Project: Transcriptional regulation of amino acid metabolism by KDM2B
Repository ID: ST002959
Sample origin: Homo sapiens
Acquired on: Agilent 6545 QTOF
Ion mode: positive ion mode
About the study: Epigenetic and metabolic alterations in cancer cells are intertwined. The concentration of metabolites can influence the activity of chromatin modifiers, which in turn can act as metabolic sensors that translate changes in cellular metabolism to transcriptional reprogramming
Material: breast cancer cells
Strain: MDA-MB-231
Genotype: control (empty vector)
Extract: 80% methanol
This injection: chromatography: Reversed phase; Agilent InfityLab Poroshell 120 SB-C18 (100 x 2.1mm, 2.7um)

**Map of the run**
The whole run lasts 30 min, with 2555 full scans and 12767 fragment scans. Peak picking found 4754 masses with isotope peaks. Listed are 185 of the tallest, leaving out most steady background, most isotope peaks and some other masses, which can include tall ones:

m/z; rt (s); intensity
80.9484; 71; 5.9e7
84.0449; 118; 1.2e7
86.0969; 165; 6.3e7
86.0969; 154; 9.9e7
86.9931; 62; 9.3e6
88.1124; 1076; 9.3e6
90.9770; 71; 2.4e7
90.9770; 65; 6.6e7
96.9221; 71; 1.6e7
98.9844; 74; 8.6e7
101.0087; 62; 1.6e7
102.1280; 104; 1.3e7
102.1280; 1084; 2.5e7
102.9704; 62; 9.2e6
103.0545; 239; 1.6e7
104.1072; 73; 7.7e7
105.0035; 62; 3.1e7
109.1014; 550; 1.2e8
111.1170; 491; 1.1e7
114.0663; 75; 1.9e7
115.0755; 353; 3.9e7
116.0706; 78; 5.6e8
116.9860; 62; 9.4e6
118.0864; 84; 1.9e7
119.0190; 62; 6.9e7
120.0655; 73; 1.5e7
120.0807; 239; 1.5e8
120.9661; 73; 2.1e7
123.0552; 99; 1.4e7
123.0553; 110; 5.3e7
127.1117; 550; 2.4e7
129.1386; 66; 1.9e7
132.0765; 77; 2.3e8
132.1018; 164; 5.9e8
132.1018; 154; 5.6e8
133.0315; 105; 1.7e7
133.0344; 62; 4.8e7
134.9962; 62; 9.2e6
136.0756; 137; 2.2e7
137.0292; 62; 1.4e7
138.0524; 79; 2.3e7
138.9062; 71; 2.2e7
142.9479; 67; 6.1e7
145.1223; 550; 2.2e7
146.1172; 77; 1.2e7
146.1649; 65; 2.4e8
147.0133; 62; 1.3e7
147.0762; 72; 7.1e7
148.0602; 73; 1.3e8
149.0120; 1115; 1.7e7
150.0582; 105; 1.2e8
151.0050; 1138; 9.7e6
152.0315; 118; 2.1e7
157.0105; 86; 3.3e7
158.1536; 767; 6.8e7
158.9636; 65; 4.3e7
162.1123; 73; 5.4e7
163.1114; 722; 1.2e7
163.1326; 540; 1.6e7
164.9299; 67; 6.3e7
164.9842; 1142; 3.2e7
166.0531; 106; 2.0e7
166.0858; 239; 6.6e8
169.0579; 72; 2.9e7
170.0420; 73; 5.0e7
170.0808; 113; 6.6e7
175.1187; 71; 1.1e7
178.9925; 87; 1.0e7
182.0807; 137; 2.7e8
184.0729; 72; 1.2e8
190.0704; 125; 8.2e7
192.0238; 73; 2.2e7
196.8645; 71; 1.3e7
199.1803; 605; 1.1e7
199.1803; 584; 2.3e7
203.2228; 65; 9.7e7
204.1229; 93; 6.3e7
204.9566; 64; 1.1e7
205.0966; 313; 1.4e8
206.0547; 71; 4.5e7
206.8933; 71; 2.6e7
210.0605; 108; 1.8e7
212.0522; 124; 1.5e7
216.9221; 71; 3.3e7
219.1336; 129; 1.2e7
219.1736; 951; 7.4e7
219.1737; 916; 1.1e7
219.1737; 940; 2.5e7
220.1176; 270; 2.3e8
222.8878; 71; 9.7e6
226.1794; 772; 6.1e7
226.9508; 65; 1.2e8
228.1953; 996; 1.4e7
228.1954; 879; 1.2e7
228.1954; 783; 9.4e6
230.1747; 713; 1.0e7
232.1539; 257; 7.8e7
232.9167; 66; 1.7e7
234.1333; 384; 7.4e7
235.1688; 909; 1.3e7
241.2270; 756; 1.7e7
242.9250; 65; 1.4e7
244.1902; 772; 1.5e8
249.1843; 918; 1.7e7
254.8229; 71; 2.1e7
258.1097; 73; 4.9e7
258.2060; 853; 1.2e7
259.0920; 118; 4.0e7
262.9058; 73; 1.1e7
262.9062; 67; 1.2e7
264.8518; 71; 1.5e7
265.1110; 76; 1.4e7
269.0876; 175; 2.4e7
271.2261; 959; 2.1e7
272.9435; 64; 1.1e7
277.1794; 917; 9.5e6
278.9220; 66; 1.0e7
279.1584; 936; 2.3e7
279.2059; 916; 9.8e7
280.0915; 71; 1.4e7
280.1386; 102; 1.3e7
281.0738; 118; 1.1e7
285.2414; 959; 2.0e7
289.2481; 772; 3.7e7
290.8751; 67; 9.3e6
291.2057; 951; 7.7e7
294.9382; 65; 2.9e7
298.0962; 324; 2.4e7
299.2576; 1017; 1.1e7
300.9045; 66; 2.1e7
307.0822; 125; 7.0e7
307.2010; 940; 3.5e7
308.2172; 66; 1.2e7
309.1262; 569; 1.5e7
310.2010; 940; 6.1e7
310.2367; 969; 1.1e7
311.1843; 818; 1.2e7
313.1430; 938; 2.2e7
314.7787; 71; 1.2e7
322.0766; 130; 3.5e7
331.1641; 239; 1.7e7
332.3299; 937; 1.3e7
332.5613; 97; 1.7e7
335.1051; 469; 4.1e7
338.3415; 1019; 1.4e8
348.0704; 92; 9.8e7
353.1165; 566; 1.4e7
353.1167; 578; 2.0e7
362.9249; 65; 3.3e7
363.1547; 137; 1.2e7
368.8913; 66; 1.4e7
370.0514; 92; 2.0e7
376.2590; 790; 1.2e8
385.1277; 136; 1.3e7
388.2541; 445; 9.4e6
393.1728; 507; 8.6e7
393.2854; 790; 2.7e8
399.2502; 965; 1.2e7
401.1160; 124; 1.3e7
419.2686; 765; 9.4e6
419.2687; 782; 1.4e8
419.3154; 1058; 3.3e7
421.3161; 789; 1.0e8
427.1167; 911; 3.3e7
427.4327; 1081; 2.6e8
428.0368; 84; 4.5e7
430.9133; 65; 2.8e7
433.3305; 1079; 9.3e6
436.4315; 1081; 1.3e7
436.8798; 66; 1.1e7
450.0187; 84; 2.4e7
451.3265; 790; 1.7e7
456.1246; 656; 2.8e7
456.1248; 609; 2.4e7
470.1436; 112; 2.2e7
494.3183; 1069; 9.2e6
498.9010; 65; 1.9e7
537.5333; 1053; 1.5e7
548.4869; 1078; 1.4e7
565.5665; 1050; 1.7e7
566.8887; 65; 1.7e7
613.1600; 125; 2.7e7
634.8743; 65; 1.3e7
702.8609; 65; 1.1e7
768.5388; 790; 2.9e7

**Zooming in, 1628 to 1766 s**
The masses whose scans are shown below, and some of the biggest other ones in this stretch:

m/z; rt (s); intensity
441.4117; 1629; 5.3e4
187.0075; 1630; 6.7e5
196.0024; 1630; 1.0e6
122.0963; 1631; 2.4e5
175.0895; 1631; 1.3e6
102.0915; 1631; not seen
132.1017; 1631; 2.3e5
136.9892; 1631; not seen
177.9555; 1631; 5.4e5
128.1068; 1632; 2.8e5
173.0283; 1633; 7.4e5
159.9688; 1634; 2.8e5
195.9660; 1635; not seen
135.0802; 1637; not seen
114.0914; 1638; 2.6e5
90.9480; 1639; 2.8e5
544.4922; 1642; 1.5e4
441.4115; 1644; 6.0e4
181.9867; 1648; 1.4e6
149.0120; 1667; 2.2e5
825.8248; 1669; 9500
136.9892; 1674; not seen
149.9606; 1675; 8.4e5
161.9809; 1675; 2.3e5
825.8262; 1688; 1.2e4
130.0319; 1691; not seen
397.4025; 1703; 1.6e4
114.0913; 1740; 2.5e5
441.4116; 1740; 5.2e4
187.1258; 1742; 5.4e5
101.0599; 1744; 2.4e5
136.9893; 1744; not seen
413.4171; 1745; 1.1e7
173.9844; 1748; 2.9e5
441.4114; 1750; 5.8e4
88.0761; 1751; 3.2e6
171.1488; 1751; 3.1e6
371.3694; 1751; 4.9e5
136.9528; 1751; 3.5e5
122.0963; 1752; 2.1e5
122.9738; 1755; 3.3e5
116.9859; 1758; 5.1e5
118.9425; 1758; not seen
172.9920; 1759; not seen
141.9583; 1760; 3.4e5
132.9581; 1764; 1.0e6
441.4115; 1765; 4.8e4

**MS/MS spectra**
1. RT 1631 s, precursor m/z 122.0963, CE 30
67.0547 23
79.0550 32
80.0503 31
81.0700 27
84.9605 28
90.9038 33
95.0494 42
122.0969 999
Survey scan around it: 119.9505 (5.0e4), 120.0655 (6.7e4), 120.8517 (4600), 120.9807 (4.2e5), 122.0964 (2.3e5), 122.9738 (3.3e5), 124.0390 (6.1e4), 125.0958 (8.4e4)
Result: Precursor loses C3H6 to 80.0503. Fragment formulas: 81.0700 C6H9+, 80.0503 C5H6N+, 79.0550 C6H7+, 67.0547 C5H7+. Ion formula C8H12N+; adduct and structure open. (p = 0.95)

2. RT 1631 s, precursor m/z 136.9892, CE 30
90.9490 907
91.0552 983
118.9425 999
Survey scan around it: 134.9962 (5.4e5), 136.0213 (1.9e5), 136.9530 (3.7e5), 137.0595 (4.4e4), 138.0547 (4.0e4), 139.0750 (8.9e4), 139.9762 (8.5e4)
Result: Likely inorganic or metal-containing ion. (p = 0.80)

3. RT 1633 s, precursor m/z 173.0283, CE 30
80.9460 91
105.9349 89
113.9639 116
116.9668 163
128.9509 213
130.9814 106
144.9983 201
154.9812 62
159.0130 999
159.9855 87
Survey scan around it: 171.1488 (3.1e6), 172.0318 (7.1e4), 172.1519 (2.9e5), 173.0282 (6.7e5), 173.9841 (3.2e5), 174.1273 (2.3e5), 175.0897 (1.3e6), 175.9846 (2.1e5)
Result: Likely inorganic or metal-containing ion. (p = 0.80)

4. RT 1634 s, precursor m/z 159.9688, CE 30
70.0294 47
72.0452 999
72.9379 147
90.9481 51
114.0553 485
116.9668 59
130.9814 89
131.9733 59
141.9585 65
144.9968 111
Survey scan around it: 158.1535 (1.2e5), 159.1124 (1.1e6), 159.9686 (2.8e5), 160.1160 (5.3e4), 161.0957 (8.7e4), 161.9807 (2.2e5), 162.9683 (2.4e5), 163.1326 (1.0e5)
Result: Likely inorganic or metal-containing ion. A better scan would help confirm this. (p = 0.78)

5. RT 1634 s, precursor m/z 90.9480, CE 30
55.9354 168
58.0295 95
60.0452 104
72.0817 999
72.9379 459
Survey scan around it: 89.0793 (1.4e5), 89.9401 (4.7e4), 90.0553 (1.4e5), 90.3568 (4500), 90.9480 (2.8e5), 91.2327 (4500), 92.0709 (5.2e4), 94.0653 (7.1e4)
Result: Precursor loses H2O to 72.9379. No formula scored well. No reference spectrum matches.

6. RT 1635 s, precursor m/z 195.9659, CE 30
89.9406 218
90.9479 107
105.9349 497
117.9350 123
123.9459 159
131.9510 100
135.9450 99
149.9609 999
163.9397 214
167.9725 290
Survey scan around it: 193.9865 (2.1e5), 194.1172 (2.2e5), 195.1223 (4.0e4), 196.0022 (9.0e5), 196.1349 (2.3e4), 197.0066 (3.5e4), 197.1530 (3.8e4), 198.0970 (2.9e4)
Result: Likely inorganic or metal-containing ion. (p = 0.80)

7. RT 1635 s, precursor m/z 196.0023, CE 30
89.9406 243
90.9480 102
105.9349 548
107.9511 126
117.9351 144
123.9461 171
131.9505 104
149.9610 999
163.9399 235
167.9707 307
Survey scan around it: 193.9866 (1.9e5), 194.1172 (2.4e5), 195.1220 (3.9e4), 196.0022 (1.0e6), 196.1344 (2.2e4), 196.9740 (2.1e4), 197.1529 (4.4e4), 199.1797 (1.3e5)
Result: Likely inorganic or metal-containing ion. (p = 0.80)

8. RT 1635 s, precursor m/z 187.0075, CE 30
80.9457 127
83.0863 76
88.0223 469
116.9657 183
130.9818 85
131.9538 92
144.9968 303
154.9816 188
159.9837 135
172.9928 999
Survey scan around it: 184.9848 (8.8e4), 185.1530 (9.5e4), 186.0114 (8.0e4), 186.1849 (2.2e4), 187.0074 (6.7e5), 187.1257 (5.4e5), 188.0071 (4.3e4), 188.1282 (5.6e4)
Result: Precursor loses CH4O to 154.9816, C2H2O to 144.9968. No formula scored well. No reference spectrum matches.

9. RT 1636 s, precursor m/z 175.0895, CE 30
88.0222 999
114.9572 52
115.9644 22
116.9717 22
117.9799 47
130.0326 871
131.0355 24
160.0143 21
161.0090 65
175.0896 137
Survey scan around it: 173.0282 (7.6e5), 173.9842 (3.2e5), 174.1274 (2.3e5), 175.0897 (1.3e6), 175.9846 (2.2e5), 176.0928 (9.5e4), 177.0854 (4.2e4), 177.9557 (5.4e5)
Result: Precursor loses C2H7N to 130.0326. Fragment formulas: 130.0326 C5H8NOS+, 88.0222 C3H6NS+. Likely formula C7H14N2OS ([M+H]+, ion C7H15N2OS+). (p = 0.89).
Structure candidates for C7H14N2OS [M+H]+, most likely first:
N,N-dimethylmorpholine-4-carbothioamide, CN(C)C(=S)N1CCOCC1: 0.36
none of these: 0.64

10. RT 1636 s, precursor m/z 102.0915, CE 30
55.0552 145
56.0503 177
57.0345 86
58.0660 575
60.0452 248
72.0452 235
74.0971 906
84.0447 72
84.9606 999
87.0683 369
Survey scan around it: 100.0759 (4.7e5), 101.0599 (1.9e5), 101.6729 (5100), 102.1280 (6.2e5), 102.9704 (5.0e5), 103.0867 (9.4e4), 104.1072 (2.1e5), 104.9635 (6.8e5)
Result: Precursor loses CO to 74.0971, C3H6 to 60.0452, C2H6O to 56.0503. Assigned product ions: 74.0971 C4H12N+, 72.0452 C3H6NO+, 60.0452 C2H6NO+, 58.0660 C3H8N+, 56.0503 C3H6N+, 55.0552 C4H7+. Ion formula probably C5H12NO+. (p = 0.84)

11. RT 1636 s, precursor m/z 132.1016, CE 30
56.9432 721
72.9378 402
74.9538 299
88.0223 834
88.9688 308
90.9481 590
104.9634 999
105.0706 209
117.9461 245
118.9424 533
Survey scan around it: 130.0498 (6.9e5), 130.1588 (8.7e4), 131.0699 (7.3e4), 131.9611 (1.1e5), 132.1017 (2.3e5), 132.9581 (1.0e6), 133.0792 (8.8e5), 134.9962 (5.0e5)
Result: Ion formula C6H14NO2+; adduct and structure open. Some main peaks are unassigned, so the spectrum may be mixed.

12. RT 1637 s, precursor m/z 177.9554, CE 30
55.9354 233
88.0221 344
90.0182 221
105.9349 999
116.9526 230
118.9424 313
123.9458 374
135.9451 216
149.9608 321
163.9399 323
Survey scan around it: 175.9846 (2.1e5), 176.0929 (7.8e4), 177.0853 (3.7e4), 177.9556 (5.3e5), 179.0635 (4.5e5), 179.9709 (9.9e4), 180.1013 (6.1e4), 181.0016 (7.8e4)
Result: Likely inorganic or metal-containing ion. (p = 0.80)

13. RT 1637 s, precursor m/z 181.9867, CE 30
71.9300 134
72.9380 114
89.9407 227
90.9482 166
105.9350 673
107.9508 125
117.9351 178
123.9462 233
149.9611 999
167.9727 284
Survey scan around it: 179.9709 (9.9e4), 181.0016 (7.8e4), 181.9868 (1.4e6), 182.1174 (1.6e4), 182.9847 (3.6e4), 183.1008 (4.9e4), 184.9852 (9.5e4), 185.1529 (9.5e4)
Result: Likely inorganic or metal-containing ion. (p = 0.80)

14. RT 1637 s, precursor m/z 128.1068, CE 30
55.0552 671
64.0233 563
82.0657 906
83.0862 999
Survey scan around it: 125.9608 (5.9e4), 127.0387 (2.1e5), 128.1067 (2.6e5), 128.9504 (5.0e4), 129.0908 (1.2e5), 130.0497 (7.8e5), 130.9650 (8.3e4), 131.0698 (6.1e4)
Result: Precursor loses CH3NO to 83.0862, C2H6O to 82.0657. Assigned ions: 83.0862 C6H11+, 82.0657 C5H8N+, 55.0552 C4H7+. Likely formula C7H13NO ([M+H]+, ion C7H14NO+). (p = 0.81).
Structure candidates for C7H13NO [M+H]+, most likely first:
N-Cyclohexylformamide, O=CNC1CCCCC1: 0.48
Cyclohexanecarboxamide, NC(=O)C1CCCCC1: 0.26
none of these: 0.26

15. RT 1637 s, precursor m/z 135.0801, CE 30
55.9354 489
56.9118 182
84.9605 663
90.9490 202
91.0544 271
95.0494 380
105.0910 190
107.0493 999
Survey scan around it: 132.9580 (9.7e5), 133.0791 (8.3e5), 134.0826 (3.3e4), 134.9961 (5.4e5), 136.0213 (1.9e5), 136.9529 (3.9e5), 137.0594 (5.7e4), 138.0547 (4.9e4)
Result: Precursor loses C2H4 to 107.0493. Assigned product ions: 107.0493 C7H7O+, 95.0494 C6H7O+, 91.0544 C7H7+. Ion formula C9H11O+; adduct and structure open.

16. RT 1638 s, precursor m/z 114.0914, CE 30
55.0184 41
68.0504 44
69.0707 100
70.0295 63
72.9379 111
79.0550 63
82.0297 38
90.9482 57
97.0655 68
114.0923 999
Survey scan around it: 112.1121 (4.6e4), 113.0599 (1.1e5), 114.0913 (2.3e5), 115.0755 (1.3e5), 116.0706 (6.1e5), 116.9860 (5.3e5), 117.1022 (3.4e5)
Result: Precursor loses NH3 to 97.0655, H2O + NH3 to 79.0550, CH3NO to 69.0707, C2H6O to 68.0504. Assigned product ions: 97.0655 C6H9O+, 69.0707 C5H9+. Ion formula C6H12NO+; adduct and structure open. (p = 1.00)

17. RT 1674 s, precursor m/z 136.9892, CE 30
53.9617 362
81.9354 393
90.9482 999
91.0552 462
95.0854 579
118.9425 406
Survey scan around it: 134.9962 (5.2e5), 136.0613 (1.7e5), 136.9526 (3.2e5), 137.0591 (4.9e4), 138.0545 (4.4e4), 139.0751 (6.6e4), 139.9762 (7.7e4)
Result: Likely inorganic or metal-containing ion. A better scan would help confirm this. (p = 0.78)

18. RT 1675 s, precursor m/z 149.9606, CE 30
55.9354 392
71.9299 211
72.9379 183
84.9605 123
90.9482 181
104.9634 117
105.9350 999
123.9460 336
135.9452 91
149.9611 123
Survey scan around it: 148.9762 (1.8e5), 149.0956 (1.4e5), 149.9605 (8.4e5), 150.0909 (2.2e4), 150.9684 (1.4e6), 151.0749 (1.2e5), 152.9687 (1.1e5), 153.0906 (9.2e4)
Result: Likely inorganic or metal-containing ion. (p = 0.80)

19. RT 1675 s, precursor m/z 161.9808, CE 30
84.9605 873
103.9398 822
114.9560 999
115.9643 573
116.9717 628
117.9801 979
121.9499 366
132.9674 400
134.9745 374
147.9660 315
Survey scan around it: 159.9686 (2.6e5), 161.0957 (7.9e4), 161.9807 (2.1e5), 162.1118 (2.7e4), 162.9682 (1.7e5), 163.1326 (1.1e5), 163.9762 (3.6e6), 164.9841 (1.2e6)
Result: Likely inorganic or metal-containing ion. (p = 0.80)

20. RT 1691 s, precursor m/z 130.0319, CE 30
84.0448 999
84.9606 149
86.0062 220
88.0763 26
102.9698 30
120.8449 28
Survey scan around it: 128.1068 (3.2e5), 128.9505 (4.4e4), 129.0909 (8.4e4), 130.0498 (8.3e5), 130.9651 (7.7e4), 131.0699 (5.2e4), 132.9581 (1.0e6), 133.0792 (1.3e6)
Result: Ion formula C5H8NOS+; adduct and structure open. Possibly formed in the source. (p = 1.00)

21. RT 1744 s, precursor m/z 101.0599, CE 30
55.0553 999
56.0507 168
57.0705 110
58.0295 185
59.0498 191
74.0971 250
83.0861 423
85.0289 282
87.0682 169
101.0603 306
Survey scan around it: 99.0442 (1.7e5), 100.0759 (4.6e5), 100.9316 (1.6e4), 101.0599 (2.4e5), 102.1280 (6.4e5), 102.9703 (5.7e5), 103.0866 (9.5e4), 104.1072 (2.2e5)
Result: Peaks explained: 85.0289 C4H5O2+, 59.0498 C3H7O+, 55.0553 C4H7+. Likely formula C5H8O2 ([M+H]+, ion C5H9O2+). (p = 1.00)

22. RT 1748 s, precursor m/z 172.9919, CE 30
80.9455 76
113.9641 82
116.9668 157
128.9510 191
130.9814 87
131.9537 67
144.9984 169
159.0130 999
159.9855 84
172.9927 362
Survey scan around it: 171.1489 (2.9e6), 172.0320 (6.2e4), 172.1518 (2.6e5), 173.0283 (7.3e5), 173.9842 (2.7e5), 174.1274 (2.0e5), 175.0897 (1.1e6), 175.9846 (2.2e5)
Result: Likely inorganic or metal-containing ion. (p = 0.80)

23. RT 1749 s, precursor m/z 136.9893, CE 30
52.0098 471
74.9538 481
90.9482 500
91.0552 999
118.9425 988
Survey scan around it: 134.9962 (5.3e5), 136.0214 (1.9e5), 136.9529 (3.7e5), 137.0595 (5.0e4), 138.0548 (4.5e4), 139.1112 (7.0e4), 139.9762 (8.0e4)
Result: Likely inorganic or metal-containing ion. A better scan would help confirm this. (p = 0.78)

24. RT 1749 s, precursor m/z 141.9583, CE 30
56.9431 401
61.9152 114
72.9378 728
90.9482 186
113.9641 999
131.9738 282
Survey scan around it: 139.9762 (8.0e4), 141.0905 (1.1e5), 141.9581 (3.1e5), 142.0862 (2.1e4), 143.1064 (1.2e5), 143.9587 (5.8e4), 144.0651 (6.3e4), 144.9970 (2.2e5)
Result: Likely inorganic or metal-containing ion. (p = 0.80)

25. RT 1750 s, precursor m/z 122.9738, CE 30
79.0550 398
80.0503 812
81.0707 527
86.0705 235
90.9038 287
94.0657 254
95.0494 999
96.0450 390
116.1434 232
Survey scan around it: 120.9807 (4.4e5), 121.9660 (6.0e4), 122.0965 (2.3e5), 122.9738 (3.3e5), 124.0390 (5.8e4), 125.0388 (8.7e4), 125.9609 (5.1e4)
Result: No formula scored well. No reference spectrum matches.

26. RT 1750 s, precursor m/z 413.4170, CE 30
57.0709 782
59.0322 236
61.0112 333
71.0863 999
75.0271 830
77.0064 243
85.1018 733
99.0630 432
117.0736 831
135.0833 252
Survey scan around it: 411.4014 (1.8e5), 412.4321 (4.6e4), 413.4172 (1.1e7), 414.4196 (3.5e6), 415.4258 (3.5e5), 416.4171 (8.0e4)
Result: Fragments with one fitting formula: 85.1018 C6H13+, 71.0863 C5H11+. No formula scored well. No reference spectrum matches.

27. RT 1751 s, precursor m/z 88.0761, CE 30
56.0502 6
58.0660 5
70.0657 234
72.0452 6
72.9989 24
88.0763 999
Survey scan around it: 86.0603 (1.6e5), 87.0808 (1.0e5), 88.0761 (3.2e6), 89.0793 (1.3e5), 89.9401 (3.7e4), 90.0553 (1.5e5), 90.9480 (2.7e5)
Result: Precursor loses H2O to 70.0657. Ion formula C4H10NO+; adduct and structure open. (p = 0.92).
Structure candidates, most likely first:
Diethanolamine, OCCNCCO as [M+H-H2O]+: 0.28
1,2-dimethylaziridin-2-ol, CN1CC1(C)O as [M+H]+: 0.05
2-(1-Aziridinyl)ethanol, OCCN1CC1 as [M+H]+: 0.04
none of these: 0.63

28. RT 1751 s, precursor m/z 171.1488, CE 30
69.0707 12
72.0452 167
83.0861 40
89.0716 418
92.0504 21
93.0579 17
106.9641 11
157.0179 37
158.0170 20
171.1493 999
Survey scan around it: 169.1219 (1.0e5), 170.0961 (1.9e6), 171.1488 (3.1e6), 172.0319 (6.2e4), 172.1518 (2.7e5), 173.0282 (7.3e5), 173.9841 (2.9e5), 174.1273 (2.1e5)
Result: Assigned product ions: 92.0504 C6H6N+, 89.0716 C3H9N2O+, 83.0861 C6H11+, 72.0452 C3H6NO+. [M+H]+ of C9H18N2O; best candidate, uncertain: 3-Cyclohexyl-1,1-dimethylurea, CN(C)C(=O)NC1CCCCC1. (p = 0.65).
Structure candidates for C9H18N2O [M+H]+, most likely first:
3-Cyclohexyl-1,1-dimethylurea, CN(C)C(=O)NC1CCCCC1: 0.65
none of these: 0.35

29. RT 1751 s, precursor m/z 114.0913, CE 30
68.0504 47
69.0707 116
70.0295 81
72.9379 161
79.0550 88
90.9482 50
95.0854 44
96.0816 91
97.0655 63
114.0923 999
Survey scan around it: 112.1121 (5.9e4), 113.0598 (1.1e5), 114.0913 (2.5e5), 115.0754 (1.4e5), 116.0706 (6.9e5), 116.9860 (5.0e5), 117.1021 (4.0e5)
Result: Precursor loses NH3 to 97.0655, H2O to 96.0816, H2O + NH3 to 79.0550, CH3NO to 69.0707. Assigned product ions: 96.0816 C6H10N+, 79.0550 C6H7+, 70.0295 C3H4NO+, 69.0707 C5H9+. Ion formula C6H12NO+; adduct and structure open. (p = 1.00)

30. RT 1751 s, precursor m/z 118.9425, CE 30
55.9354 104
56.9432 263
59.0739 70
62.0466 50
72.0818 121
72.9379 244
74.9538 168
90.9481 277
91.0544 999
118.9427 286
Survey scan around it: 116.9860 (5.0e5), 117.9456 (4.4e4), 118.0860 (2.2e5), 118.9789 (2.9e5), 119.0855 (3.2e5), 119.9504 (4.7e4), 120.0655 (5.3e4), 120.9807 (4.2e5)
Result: Probably not a sample metabolite as such: iron adduct ion, FeCH3O3+. (p = 0.97)

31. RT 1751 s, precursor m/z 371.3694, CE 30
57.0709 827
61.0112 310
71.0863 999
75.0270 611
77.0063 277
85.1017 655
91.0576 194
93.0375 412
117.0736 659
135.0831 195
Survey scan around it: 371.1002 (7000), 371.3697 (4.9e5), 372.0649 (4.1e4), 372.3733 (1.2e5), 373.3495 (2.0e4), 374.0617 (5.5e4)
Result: Fragments with one fitting formula: 85.1017 C6H13+, 71.0863 C5H11+. No formula scored well. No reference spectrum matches.

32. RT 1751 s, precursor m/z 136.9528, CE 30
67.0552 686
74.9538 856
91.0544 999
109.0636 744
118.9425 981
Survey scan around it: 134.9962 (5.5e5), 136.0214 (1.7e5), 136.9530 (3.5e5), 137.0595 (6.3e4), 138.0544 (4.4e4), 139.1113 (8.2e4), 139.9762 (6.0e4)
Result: Likely inorganic or metal-containing ion. A better scan would help confirm this. (p = 0.78)

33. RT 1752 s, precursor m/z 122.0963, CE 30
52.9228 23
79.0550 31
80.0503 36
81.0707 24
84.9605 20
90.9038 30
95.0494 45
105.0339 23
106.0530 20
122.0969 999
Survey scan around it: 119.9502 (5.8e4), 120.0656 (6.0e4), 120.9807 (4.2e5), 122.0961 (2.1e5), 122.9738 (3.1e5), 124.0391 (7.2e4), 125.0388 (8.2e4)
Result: Precursor loses C3H6 to 80.0503. Fragment formulas: 80.0503 C5H6N+, 79.0550 C6H7+. Ion formula probably C8H12N+.

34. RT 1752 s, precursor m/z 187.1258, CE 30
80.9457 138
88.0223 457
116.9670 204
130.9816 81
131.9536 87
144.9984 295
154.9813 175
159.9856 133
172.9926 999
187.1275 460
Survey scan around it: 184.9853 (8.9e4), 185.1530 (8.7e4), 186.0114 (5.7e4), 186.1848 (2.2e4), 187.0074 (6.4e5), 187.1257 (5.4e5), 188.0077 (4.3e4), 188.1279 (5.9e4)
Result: Likely formula C9H18N2S ([M+H]+, ion C9H19N2S+). Some main peaks are unassigned, so the spectrum may be mixed. The spectrum may be mixed.

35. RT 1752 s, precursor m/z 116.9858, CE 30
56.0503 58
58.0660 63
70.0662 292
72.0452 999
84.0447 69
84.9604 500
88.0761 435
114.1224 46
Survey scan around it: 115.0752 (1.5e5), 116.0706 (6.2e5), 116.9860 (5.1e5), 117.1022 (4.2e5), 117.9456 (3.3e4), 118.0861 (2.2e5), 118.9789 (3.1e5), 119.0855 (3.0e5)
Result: Precursor loses CH4O to 84.9604. No formula scored well. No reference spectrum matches.

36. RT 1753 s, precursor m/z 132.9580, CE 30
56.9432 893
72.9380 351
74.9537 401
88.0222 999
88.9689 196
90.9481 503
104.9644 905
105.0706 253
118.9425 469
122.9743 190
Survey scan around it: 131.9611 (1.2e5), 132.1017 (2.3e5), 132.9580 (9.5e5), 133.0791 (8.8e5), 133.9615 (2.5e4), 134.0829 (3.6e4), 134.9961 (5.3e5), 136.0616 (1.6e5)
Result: Likely inorganic or metal-containing ion. (p = 0.80)

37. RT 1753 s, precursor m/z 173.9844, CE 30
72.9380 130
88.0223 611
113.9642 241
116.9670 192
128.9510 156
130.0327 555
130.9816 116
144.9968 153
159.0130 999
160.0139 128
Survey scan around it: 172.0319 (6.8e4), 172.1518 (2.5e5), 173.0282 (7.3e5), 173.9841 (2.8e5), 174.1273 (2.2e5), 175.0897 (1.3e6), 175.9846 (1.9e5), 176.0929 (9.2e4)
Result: Likely inorganic or metal-containing ion. A better scan would help confirm this. (p = 0.78)

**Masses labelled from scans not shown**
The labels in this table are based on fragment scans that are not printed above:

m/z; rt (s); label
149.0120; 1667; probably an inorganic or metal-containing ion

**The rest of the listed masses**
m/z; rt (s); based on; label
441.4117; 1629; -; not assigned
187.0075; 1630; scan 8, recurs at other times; not assigned (perhaps background, or a peak's tail)
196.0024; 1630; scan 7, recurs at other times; probably an inorganic or metal-containing ion (perhaps background, or a peak's tail)
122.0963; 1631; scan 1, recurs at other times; C8H12N+ (perhaps background, or a peak's tail)
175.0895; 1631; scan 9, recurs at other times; probably C7H14N2OS [M+H]+ (perhaps background, or a peak's tail)
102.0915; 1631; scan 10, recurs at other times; tentatively C5H12NO+ (not in the survey scan, so doubtful) (perhaps background, or a peak's tail)
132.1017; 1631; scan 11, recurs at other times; probably C6H14NO2+ (the spectrum may be mixed) (perhaps background, or a peak's tail)
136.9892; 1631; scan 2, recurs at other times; probably an inorganic or metal-containing ion (not in the survey scan, so doubtful) (perhaps background, or a peak's tail)
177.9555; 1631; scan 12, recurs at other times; probably an inorganic or metal-containing ion (perhaps background, or a peak's tail)
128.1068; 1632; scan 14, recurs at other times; probably C7H13NO [M+H]+ (perhaps background, or a peak's tail)
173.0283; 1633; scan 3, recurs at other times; probably an inorganic or metal-containing ion (perhaps background, or a peak's tail)
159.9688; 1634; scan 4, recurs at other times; probably an inorganic or metal-containing ion (perhaps background, or a peak's tail)
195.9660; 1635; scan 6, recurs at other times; probably an inorganic or metal-containing ion (not in the survey scan, so doubtful) (perhaps background, or a peak's tail)
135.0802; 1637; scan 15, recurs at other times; probably C9H11O+ (not in the survey scan, so doubtful) (perhaps background, or a peak's tail)
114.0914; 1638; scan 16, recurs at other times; C6H12NO+ (perhaps background, or a peak's tail)
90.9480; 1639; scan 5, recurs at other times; not assigned (perhaps background, or a peak's tail)
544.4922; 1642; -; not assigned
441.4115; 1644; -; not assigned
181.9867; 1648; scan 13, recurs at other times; probably an inorganic or metal-containing ion (perhaps background, or a peak's tail)
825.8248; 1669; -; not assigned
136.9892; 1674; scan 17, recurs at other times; probably an inorganic or metal-containing ion (not in the survey scan, so doubtful) (perhaps background, or a peak's tail)
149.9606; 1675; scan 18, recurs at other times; probably an inorganic or metal-containing ion (perhaps background, or a peak's tail)
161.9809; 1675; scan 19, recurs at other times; probably an inorganic or metal-containing ion (perhaps background, or a peak's tail)
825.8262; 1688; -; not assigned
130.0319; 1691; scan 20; C5H8NOS+ (not in the survey scan, so doubtful)
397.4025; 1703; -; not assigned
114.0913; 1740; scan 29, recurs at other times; C6H12NO+ (perhaps background, or a peak's tail)
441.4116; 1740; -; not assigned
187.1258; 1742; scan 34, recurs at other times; probably C9H18N2S [M+H]+ (the spectrum may be mixed) (perhaps background, or a peak's tail)
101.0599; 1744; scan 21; probably C5H8O2 [M+H]+
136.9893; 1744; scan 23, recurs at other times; probably an inorganic or metal-containing ion (not in the survey scan, so doubtful) (perhaps background, or a peak's tail)
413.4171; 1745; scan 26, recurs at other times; not assigned (perhaps background, or a peak's tail)
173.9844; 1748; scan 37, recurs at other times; probably an inorganic or metal-containing ion (perhaps background, or a peak's tail)
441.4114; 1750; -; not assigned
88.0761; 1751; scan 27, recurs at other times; C4H10NO+ (perhaps background, or a peak's tail)
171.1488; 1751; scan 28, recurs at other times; tentatively 3-Cyclohexyl-1,1-dimethylurea, C9H18N2O [M+H]+ (perhaps background, or a peak's tail)
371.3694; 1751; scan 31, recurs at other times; not assigned (perhaps background, or a peak's tail)
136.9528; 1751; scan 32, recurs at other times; probably an inorganic or metal-containing ion (perhaps background, or a peak's tail)
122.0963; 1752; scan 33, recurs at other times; tentatively C8H12N+ (perhaps background, or a peak's tail)
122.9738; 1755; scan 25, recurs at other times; not assigned (perhaps background, or a peak's tail)
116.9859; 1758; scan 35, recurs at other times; not assigned (perhaps background, or a peak's tail)
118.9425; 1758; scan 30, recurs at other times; probably an iron adduct ion (not in the survey scan, so doubtful) (perhaps background, or a peak's tail)
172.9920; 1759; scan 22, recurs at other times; probably an inorganic or metal-containing ion (not in the survey scan, so doubtful) (perhaps background, or a peak's tail)
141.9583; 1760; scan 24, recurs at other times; probably an inorganic or metal-containing ion (perhaps background, or a peak's tail)
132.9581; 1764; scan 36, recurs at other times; probably an inorganic or metal-containing ion (perhaps background, or a peak's tail)
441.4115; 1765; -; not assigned